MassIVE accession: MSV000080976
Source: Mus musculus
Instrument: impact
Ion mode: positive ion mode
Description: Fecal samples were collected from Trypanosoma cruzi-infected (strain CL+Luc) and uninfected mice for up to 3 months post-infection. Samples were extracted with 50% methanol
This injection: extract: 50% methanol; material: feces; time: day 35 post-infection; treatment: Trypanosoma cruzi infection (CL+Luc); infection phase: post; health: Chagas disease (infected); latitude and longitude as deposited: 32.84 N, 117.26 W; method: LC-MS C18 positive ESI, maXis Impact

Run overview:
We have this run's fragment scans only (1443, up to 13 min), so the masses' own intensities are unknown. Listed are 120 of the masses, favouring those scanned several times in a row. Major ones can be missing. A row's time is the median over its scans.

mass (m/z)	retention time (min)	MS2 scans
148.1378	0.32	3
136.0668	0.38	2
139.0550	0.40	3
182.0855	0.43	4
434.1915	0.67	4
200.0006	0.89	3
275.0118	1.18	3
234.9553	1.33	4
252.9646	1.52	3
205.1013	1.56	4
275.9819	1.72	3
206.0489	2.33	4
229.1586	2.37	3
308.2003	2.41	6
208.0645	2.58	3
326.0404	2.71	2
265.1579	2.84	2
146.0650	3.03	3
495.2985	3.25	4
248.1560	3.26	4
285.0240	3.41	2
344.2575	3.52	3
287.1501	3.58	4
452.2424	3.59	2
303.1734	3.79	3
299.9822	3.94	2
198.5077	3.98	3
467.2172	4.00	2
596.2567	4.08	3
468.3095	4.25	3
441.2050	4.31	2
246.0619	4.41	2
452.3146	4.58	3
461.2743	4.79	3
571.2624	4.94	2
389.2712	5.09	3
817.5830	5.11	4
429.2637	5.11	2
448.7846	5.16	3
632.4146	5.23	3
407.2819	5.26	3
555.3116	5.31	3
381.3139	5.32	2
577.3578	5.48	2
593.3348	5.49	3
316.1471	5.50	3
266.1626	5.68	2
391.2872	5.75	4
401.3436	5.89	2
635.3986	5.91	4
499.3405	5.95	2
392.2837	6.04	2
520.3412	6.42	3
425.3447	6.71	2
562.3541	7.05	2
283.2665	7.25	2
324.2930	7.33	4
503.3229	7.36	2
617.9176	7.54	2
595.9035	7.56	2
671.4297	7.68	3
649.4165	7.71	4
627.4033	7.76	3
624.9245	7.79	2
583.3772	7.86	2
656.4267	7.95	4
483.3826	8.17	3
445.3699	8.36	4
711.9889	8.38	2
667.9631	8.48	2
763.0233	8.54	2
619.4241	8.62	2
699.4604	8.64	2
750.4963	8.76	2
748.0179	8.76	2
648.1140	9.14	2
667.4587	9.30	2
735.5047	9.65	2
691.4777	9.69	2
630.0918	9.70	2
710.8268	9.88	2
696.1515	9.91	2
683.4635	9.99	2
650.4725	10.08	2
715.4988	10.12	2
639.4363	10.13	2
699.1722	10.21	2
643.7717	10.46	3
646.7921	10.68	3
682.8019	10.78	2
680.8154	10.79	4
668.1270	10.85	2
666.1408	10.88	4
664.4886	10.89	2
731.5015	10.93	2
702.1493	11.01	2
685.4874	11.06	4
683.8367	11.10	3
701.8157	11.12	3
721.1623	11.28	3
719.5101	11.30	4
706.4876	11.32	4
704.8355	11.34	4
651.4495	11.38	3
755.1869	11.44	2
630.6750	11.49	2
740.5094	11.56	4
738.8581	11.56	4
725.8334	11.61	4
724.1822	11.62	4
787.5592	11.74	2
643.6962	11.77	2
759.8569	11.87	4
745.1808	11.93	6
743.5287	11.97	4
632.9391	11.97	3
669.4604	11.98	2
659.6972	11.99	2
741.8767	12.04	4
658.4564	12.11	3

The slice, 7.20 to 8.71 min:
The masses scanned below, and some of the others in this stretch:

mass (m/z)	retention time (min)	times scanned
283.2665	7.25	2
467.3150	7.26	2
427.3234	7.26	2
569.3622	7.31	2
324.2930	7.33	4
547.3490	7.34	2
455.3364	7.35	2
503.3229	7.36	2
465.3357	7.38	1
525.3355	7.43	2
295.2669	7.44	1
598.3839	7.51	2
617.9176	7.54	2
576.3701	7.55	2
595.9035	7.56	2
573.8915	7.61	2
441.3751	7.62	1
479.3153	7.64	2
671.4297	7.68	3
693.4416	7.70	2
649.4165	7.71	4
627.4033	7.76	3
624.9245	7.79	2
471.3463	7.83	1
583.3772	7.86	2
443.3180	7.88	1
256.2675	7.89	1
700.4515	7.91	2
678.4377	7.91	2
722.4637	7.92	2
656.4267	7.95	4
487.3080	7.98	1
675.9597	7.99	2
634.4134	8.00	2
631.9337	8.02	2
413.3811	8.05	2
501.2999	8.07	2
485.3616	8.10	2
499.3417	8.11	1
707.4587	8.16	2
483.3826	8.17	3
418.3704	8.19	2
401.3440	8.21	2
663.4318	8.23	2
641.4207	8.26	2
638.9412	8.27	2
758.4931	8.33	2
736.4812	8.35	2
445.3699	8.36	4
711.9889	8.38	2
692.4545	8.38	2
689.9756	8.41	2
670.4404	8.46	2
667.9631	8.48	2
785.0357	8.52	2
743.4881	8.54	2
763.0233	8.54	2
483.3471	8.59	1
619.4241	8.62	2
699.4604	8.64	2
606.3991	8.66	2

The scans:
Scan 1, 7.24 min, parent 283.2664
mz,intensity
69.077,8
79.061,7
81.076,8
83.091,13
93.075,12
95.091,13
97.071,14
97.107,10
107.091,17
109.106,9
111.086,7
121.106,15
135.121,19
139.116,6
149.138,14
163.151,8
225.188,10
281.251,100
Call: Tentative composition C18H35O2+. Some main peaks are unassigned, so the spectrum may be mixed.

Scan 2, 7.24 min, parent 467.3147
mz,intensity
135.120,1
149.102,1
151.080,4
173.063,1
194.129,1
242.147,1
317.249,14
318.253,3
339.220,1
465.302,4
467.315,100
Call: Tentative composition C28H44NaO4+. This scan alone may not settle the call.

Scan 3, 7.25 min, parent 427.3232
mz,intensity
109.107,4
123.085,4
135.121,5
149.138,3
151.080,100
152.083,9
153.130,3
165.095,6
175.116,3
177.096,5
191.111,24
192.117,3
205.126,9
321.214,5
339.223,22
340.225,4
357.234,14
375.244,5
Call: Likely formula C28H42O3 ([M+H]+, ion C28H43O3+). Some main peaks are unassigned, so the spectrum may be mixed.

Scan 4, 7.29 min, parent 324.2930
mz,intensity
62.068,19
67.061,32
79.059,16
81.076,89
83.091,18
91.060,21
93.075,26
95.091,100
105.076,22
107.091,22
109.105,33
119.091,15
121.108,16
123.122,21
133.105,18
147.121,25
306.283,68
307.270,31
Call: Ion formula C20H38NO2+; adduct and structure open. This scan alone may not settle the call. Some main peaks are unassigned, so the spectrum may be mixed.

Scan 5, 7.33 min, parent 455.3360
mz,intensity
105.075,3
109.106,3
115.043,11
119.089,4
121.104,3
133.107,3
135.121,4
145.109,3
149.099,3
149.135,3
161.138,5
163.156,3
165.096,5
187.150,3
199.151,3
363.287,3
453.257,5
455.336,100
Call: Tentative composition C24H48NaO6+. This scan alone may not settle the call.

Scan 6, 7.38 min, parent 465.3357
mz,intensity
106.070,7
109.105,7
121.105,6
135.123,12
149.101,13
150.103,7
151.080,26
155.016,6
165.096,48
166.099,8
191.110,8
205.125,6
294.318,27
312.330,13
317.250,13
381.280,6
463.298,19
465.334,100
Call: Ion formula C29H46NaO3+; adduct and structure open. Another ion of the same compound would help confirm this. Some main peaks are unassigned, so the spectrum may be mixed.

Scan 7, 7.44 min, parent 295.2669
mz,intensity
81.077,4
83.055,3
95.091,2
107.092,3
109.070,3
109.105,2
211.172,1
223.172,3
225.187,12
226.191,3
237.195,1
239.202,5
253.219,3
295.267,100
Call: Tentative composition C19H35O2+.
Assigned peaks:
  295.267 C19H35O2+ (precursor)
  253.219 C16H29O2+ (loss of C3H6)
  239.202 C15H27O2+ (loss of C4H8)
  225.187 C14H25O2+ (loss of C5H10)
  223.172 C14H23O2+ (loss of C5H12)
  211.172 C13H23O2+ (loss of C6H12)

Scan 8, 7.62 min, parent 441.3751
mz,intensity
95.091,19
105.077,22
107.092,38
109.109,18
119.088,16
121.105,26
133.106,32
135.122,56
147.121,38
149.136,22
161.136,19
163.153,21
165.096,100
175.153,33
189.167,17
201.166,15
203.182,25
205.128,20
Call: Tentative composition C30H49O2+. Some main peaks are unassigned, so the spectrum may be mixed.

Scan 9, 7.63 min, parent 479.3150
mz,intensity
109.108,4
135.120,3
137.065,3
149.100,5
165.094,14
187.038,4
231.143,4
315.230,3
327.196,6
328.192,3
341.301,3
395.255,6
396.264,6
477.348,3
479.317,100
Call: Tentative composition C29H44NaO4+. This scan alone may not settle the call.

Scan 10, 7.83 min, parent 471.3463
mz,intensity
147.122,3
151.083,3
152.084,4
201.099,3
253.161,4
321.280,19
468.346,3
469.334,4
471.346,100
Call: Formula candidates: C25H47N2O6+, score 0.18. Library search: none.

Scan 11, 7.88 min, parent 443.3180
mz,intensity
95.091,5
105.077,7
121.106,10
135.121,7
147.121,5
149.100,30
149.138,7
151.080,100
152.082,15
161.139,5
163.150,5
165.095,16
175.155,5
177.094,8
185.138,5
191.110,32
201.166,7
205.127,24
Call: Tentative composition C28H43O4+. This scan alone may not settle the call. Some main peaks are unassigned, so the spectrum may be mixed.

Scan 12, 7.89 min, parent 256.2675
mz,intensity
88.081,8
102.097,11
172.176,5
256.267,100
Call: Tentative composition C16H34NO+. This scan alone may not settle the call.

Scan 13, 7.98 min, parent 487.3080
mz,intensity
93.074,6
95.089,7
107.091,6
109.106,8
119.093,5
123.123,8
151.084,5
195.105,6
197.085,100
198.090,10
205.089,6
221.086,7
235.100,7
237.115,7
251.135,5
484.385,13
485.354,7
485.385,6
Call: Ion formula C29H43O6+; adduct and structure open. This scan alone may not settle the call. Some main peaks are unassigned, so the spectrum may be mixed.

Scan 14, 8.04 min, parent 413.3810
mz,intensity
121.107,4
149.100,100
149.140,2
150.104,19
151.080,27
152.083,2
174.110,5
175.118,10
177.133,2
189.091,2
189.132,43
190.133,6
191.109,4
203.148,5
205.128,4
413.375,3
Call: Tentative composition C29H49O+. This scan alone may not settle the call. Some main peaks are unassigned, so the spectrum may be mixed.

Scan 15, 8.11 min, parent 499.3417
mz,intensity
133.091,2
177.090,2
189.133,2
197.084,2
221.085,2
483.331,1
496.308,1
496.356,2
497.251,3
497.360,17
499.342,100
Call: Tentative composition C29H48NaO5+. This scan alone may not settle the call.

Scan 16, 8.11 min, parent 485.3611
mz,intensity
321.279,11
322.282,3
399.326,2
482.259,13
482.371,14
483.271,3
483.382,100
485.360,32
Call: Ion formula C29H50NaO4+; adduct and structure open. Another ion of the same compound would help confirm this. Some main peaks are unassigned, so the spectrum may be mixed.

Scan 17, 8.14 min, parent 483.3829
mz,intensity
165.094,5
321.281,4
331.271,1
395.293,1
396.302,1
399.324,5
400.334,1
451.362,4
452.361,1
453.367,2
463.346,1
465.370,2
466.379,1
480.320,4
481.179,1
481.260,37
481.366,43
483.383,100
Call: Tentative composition C30H52NaO3+. This scan alone may not settle the call.

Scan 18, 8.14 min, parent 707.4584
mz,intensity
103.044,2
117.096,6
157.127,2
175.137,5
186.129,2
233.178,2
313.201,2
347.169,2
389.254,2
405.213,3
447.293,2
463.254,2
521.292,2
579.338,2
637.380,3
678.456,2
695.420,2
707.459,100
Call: Tentative composition C34H68NaO13+. This scan alone may not settle the call.
Assigned peaks:
  707.459 C34H68NaO13+ (precursor)
  637.380 C29H58NaO13+ (loss of C5H10)
  579.338 C26H52NaO12+
  521.292 C23H46NaO11+
  463.254 C20H40NaO10+
  447.293 C21H44NaO8+
  405.213 C17H34NaO9+

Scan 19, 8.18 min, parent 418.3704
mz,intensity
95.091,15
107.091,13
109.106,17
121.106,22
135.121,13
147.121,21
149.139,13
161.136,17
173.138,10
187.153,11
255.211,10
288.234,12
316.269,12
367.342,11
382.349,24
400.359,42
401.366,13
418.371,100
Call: Ion formula C27H48NO2+; adduct and structure open.

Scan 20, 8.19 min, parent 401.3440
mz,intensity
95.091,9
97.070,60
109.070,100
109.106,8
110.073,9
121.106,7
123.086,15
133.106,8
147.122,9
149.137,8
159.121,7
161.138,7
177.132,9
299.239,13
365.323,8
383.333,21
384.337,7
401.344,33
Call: Likely formula C27H44O2 ([M+H]+, ion C27H45O2+). Some main peaks are unassigned, so the spectrum may be mixed.

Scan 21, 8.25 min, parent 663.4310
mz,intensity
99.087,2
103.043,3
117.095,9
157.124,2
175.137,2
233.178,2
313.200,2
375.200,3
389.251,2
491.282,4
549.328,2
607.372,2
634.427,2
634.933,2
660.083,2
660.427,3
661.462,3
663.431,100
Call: Precursor loses C4H8 to 607.372. Fragments with one fitting formula: 157.124 C9H17O2+. Formula: undetermined. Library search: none.

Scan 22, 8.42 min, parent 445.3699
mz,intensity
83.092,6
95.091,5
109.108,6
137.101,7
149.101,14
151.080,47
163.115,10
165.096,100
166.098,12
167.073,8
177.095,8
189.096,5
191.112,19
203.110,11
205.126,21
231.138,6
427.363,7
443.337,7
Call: Ion formula C29H49O3+; adduct and structure open. This scan alone may not settle the call. Some main peaks are unassigned, so the spectrum may be mixed.

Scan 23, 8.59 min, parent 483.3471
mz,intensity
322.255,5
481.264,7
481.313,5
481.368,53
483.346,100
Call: Tentative composition C29H48NaO4+. Another ion of the same compound would help confirm this.

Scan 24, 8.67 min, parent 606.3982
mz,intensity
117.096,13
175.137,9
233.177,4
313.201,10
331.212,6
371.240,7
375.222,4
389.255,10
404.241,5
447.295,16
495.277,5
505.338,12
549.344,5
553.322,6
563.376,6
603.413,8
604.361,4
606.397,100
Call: Formula: undetermined. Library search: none.

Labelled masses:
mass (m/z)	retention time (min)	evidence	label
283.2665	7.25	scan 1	tentatively C18H35O2+ (the spectrum may be mixed)
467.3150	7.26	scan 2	tentatively C28H44NaO4+
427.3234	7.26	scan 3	probably C28H42O3 [M+H]+ (the spectrum may be mixed)
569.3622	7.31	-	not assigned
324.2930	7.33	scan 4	probably C20H38NO2+ (the spectrum may be mixed)
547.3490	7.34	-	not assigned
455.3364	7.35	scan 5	tentatively C24H48NaO6+
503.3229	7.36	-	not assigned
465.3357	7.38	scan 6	probably C29H46NaO3+ (the spectrum may be mixed)
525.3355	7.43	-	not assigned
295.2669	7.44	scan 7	tentatively C19H35O2+
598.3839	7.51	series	probably an ethoxylated polymer, one of a series with steps of C2H4O
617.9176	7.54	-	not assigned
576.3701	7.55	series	probably an ethoxylated polymer, one of a series with steps of C2H4O
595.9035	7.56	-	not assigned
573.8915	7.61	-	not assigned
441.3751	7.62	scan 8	tentatively C30H49O2+ (the spectrum may be mixed)
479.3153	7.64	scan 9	tentatively C29H44NaO4+
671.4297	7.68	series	probably an ethoxylated polymer, one of a series with steps of C2H4O
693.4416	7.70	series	probably an ethoxylated polymer, one of a series with steps of C2H4O
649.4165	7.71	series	probably an ethoxylated polymer, one of a series with steps of C2H4O
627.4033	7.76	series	probably an ethoxylated polymer, one of a series with steps of C2H4O
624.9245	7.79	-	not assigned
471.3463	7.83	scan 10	not assigned
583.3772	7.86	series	probably an ethoxylated polymer, one of a series with steps of C2H4O
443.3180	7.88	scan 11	tentatively C28H43O4+ (the spectrum may be mixed)
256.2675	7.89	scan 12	tentatively C16H34NO+
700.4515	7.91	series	probably an ethoxylated polymer, one of a series with steps of C2H4O
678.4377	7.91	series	probably an ethoxylated polymer, one of a series with steps of C2H4O
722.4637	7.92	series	probably an ethoxylated polymer, one of a series with steps of C2H4O
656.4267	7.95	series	probably an ethoxylated polymer, one of a series with steps of C2H4O
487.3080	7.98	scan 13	probably C29H43O6+ (the spectrum may be mixed)
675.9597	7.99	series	probably an ethoxylated polymer, one of a series with steps of C2H4O
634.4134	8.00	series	probably an ethoxylated polymer, one of a series with steps of C2H4O
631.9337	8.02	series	probably an ethoxylated polymer, one of a series with steps of C2H4O
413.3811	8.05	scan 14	tentatively C29H49O+ (the spectrum may be mixed)
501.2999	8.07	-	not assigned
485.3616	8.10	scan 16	probably C29H50NaO4+ (the spectrum may be mixed)
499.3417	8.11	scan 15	tentatively C29H48NaO5+
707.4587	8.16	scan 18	tentatively C34H68NaO13+, in a PEG-type series, so probably a contaminant
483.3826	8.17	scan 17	tentatively C30H52NaO3+
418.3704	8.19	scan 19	probably C27H48NO2+
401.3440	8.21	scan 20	probably C27H44O2 [M+H]+ (the spectrum may be mixed)
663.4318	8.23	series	probably an ethoxylated polymer, one of a series with steps of C2H4O
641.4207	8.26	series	probably an ethoxylated polymer, one of a series with steps of C2H4O
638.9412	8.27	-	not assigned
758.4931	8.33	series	probably an ethoxylated polymer, one of a series with steps of C2H4O
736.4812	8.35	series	probably an ethoxylated polymer, one of a series with steps of C2H4O
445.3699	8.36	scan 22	probably C29H49O3+ (the spectrum may be mixed)
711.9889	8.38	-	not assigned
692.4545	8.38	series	probably an ethoxylated polymer, one of a series with steps of C2H4O
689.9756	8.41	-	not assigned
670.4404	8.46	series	probably an ethoxylated polymer, one of a series with steps of C2H4O
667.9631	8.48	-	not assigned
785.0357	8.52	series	probably an ethoxylated polymer, one of a series with steps of C2H4O
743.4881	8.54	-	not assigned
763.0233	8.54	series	probably an ethoxylated polymer, one of a series with steps of C2H4O
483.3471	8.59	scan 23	tentatively C29H48NaO4+
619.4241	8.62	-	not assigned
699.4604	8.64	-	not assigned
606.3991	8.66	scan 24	not assigned